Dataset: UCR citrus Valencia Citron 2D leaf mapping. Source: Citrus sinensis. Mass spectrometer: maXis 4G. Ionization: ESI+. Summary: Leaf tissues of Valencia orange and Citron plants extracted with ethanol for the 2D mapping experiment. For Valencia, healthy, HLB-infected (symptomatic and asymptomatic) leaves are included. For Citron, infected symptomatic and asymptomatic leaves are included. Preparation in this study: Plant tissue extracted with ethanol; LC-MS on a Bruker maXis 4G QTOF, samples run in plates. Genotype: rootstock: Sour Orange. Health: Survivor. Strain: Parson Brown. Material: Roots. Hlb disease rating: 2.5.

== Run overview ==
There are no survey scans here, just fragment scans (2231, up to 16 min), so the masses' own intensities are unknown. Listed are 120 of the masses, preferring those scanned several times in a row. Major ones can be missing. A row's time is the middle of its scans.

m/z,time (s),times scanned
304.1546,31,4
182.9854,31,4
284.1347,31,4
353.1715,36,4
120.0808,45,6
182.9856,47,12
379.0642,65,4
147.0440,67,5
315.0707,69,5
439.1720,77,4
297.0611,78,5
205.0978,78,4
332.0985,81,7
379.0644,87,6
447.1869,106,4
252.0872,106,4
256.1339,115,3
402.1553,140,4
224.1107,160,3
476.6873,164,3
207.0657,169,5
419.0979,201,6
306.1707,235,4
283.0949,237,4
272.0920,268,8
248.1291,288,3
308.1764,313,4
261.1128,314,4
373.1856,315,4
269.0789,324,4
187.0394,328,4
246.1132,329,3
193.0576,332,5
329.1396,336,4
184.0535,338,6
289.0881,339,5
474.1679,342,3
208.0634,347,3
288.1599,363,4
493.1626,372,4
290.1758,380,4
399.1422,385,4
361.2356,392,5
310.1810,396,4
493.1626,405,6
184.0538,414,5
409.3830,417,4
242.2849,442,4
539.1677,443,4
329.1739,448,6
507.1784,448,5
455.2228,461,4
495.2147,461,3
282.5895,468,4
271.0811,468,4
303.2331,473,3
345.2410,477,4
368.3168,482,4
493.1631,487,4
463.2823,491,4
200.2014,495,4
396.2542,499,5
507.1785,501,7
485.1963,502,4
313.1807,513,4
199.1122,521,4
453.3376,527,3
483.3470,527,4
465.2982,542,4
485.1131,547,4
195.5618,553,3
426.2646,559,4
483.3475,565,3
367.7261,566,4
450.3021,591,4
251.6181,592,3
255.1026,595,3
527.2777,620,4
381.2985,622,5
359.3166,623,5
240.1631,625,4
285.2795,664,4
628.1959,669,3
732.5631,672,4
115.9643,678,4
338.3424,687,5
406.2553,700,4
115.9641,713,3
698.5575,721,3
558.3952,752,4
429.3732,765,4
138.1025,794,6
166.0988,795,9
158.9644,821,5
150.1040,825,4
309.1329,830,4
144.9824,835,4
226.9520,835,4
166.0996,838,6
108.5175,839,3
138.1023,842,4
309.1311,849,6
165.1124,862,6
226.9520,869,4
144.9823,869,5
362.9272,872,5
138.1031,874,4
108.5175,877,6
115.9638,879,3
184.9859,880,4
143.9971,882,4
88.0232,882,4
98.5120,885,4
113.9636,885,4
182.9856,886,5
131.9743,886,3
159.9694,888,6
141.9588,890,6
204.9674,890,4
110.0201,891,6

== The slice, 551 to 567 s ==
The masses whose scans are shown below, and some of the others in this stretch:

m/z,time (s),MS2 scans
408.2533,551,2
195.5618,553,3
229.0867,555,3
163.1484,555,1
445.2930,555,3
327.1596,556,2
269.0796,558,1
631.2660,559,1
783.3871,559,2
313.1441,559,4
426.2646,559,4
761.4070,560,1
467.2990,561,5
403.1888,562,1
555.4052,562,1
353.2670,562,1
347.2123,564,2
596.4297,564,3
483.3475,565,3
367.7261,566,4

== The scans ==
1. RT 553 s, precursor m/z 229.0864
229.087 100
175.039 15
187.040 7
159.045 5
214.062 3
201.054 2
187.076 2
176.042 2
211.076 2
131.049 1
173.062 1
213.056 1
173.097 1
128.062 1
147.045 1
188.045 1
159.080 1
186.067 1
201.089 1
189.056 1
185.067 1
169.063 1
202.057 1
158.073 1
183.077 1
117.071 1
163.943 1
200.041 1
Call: Composition C14H13O3+; not identified further.
Peak formulas, by exact mass:
  117.071 C9H9+
  131.049 C9H7O+
  147.045 C9H7O2+
  159.045 C10H7O2+
  159.080 C11H11O+
  173.062 C11H9O2+
  173.097 C12H13O+
  175.039 C10H7O3+
  187.040 C11H7O3+
  187.076 C12H11O2+
  189.056 C11H9O3+
  201.054 C12H9O3+
  211.076 C14H11O2+
  213.056 C13H9O3+
  229.087 precursor

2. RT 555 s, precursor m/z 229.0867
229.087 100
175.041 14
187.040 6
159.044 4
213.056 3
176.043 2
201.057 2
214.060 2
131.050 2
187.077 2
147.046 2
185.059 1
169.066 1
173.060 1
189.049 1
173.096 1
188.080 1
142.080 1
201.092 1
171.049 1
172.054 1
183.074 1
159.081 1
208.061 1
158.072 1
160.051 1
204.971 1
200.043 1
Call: Composition C14H13O3+; not identified further.
Peak formulas, by exact mass:
  131.050 C9H7O+
  159.044 C10H7O2+
  159.081 C11H11O+
  169.066 C12H9O+
  173.060 C11H9O2+
  173.096 C12H13O+
  175.041 C10H7O3+
  185.059 C12H9O2+
  187.040 C11H7O3+
  187.077 C12H11O2+
  201.057 C12H9O3+
  201.092 C13H13O2+
  213.056 C13H9O3+
  229.087 precursor

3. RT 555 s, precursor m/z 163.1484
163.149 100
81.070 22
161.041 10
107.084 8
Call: Best ion formula, uncertain: C12H19+. Possibly formed in the source.
Peak formulas, by exact mass:
  81.070 C6H9+
  163.149 precursor

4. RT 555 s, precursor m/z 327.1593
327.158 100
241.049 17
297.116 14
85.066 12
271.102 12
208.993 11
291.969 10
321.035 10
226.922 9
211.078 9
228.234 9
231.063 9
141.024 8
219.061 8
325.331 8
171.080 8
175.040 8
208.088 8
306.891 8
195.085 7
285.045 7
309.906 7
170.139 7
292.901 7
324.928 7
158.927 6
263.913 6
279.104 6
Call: Best ion formula, uncertain: C20H23O4+.

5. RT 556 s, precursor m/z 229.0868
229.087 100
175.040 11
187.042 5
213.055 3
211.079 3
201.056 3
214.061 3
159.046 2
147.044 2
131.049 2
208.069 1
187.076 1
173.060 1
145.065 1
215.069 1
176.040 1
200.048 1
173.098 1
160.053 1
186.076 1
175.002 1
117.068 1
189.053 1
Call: Likely formula C14H12O3 ([M+H]+, ion C14H13O3+).
Peak formulas, by exact mass:
  131.049 C9H7O+
  145.065 C10H9O+
  147.044 C9H7O2+
  159.046 C10H7O2+
  173.060 C11H9O2+
  173.098 C12H13O+
  175.040 C10H7O3+
  187.076 C12H11O2+
  201.056 C12H9O3+
  213.055 C13H9O3+
  215.069 C13H11O3+
  229.087 precursor
Possible structures for C14H12O3 [M+H]+ (probability):
  Seselin, CC1(C)C=Cc2c(ccc3ccc(=O)oc23)O1: 19%
  Xanthyletin, CC1(C)C=Cc2cc3ccc(=O)oc3cc2O1: 11%
  other: 70%

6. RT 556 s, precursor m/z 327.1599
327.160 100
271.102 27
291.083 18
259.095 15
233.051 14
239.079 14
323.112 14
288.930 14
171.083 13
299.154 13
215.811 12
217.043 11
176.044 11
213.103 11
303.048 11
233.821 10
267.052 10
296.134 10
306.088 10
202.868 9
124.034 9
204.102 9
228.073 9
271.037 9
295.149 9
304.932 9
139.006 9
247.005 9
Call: Best ion formula, uncertain: C20H23O4+. Some main peaks are unassigned, so the spectrum may be mixed.

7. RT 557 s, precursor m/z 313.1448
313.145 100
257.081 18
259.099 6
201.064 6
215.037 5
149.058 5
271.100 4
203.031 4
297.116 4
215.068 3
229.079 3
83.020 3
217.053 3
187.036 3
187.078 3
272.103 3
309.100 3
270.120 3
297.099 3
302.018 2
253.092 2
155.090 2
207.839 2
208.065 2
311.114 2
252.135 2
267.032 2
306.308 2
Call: Likely formula C19H20O4 ([M+H]+, ion C19H21O4+).

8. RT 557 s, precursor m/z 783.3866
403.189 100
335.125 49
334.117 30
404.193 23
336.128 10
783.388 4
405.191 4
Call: Best ion formula, uncertain: C48H56NaO8+. Likely class: Coumarins and derivatives.
Peak formulas, by exact mass:
  335.125 C19H20NaO4+
  783.388 precursor

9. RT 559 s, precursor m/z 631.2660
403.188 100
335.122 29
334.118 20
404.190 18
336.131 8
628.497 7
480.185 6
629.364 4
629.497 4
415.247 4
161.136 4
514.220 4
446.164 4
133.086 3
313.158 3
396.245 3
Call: Likely formula C38H40O7 ([M+Na]+, ion C38H40NaO7+). Likely class: Coumarins and derivatives.
Possible structures for C38H40O7 [M+Na]+ (probability):
  C=CC(C)(C)c1cc2c(OC3CC(C)(C)Oc4ccc5ccc(=O)oc5c43)c3c(c(C(C)(C)C=C)c2oc1=O)OC(C)(C)C=C3 (in silico): 14%
  other: 86%

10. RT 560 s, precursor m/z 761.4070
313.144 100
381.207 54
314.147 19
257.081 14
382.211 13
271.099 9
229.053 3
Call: Composition C48H57O8+; not identified further. Likely class: Coumarins and derivatives.
Peak formulas, by exact mass:
  257.081 C15H13O4+
  271.099 C16H15O4+
  313.144 C19H21O4+
  381.207 C24H29O4+

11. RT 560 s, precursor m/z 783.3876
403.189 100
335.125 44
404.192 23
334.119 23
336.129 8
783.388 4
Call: Best ion formula, uncertain: C48H56NaO8+. Likely class: Coumarins and derivatives.
Peak formulas, by exact mass:
  335.125 C19H20NaO4+
  783.388 precursor

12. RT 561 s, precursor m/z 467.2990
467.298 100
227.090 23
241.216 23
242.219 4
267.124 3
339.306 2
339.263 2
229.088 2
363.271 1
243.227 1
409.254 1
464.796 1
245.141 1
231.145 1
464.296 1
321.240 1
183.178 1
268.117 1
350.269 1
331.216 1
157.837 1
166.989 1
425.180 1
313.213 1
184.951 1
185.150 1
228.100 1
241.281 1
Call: Best ion formula, uncertain: C24H44NaO7+. Another ion of the same compound would help confirm this.
Peak formulas, by exact mass:
  227.090 C9H16NaO5+
  241.216 C15H29O2+
  245.141 C12H21O5+
  321.240 C18H34NaO3+
  409.254 C21H38NaO6+
  467.298 precursor

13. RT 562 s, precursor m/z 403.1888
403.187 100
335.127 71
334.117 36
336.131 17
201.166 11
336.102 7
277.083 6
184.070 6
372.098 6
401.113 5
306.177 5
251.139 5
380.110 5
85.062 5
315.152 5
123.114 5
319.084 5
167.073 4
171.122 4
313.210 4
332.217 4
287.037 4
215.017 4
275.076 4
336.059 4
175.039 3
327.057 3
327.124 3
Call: Best ion formula, uncertain: C24H28NaO4+. This scan alone may not settle the call.
Peak formulas, by exact mass:
  175.039 C10H7O3+
  201.166 C15H21+
  251.139 C16H20NaO+
  277.083 C16H14NaO3+
  335.127 C19H20NaO4+
  403.187 precursor

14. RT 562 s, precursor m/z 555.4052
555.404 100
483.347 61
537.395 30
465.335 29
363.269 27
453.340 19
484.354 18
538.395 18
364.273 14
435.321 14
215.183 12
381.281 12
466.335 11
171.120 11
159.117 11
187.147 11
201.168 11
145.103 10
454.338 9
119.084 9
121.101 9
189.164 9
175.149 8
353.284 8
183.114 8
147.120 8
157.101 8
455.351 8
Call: Best ion formula, uncertain: C35H55O5+.
Peak formulas, by exact mass:
  121.101 C9H13+
  145.103 C11H13+
  157.101 C12H13+
  159.117 C12H15+
  175.149 C13H19+
  187.147 C14H19+
  189.164 C14H21+
  353.284 C25H37O+
  363.269 C26H35O+
  381.281 C26H37O2+
  453.340 C30H45O3+
  455.351 C30H47O3+
  465.335 C31H45O3+
  483.347 C31H47O4+
  537.395 C35H53O4+
  555.404 precursor

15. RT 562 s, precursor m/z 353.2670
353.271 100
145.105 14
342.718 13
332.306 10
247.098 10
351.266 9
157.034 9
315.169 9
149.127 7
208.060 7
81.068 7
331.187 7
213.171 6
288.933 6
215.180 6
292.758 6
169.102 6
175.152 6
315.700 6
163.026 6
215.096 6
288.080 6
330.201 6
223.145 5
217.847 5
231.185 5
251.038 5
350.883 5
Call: Composition C19H38NaO4+; not identified further. Another ion of the same compound would help confirm this.

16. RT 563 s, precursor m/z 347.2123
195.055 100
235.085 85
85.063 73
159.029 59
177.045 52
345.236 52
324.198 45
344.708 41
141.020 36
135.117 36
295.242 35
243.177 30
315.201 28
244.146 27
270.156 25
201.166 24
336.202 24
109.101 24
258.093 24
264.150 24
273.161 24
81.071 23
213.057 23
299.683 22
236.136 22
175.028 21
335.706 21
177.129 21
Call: Best ion formula, uncertain: C23H27N2O+. Some main peaks are unassigned, so the spectrum may be mixed.

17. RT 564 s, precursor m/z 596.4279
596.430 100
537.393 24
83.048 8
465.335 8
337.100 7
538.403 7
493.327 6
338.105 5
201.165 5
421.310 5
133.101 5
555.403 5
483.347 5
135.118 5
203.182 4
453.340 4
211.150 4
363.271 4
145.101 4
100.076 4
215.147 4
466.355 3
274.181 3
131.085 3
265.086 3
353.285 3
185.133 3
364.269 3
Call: Best ion formula, uncertain: C37H58NO5+. Another ion of the same compound would help confirm this.
Peak formulas, by exact mass:
  83.048 C5H7O+
  100.076 C5H10NO+
  131.085 C10H11+
  133.101 C10H13+
  135.118 C10H15+
  145.101 C11H13+
  185.133 C14H17+
  201.165 C15H21+
  211.150 C16H19+
  265.086 C17H13O3+
  274.181 C17H24NO2+
  353.285 C25H37O+
  363.271 C26H35O+
  421.310 C29H41O2+
  453.340 C30H45O3+
  465.335 C31H45O3+
  466.355 C27H48NO5+
  483.347 C31H47O4+
  537.393 C35H53O4+
  555.403 C35H55O5+
  596.430 precursor

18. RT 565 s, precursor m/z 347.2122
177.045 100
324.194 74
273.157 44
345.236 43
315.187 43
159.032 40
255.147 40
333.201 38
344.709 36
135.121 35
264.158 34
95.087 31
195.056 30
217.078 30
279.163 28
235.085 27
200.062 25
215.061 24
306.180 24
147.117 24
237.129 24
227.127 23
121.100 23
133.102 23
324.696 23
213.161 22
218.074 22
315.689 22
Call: Neutral losses: CH4O to 315.187. Fragments with one fitting formula: 147.117 C11H15+, 133.102 C10H13+, 95.087 C7H11+.

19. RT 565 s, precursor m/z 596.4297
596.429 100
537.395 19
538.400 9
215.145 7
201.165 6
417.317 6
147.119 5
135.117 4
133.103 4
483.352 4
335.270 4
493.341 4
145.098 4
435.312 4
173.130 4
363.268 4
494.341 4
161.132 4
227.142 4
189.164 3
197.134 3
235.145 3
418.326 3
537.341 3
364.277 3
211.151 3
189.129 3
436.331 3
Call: Best ion formula, uncertain: C37H58NO5+. Another ion of the same compound would help confirm this.
Peak formulas, by exact mass:
  133.103 C10H13+
  135.117 C10H15+
  161.132 C12H17+
  189.129 C13H17O+
  189.164 C14H21+
  197.134 C15H17+
  201.165 C15H21+
  211.151 C16H19+
  215.145 C15H19O+
  227.142 C16H19O+
  363.268 C26H35O+
  417.317 C30H41O+
  435.312 C26H43O5+
  494.341 C35H44NO+
  537.395 C35H53O4+
  596.429 precursor

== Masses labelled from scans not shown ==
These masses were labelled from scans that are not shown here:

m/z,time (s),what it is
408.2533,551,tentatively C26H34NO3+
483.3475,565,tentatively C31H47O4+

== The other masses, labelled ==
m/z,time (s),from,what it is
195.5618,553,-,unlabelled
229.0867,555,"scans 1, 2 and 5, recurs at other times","probably C14H12O3 [M+H]+ (perhaps background, or a peak's tail)"
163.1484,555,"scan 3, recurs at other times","tentatively C12H19+ (perhaps background, or a peak's tail)"
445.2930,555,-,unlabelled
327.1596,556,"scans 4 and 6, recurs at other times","tentatively C20H23O4+ (perhaps background, or a peak's tail)"
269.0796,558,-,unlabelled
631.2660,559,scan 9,probably C38H40O7 [M+Na]+
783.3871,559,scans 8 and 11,tentatively C48H56NaO8+
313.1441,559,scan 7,probably C19H20O4 [M+H]+
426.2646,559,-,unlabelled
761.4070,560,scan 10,C48H57O8+
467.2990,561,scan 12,tentatively C24H44NaO7+
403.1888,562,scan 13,tentatively C24H28NaO4+
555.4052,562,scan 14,tentatively C35H55O5+
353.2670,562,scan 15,probably C19H38NaO4+
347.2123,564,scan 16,tentatively C23H27N2O+ (the spectrum may be mixed)
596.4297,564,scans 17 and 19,tentatively C37H58NO5+
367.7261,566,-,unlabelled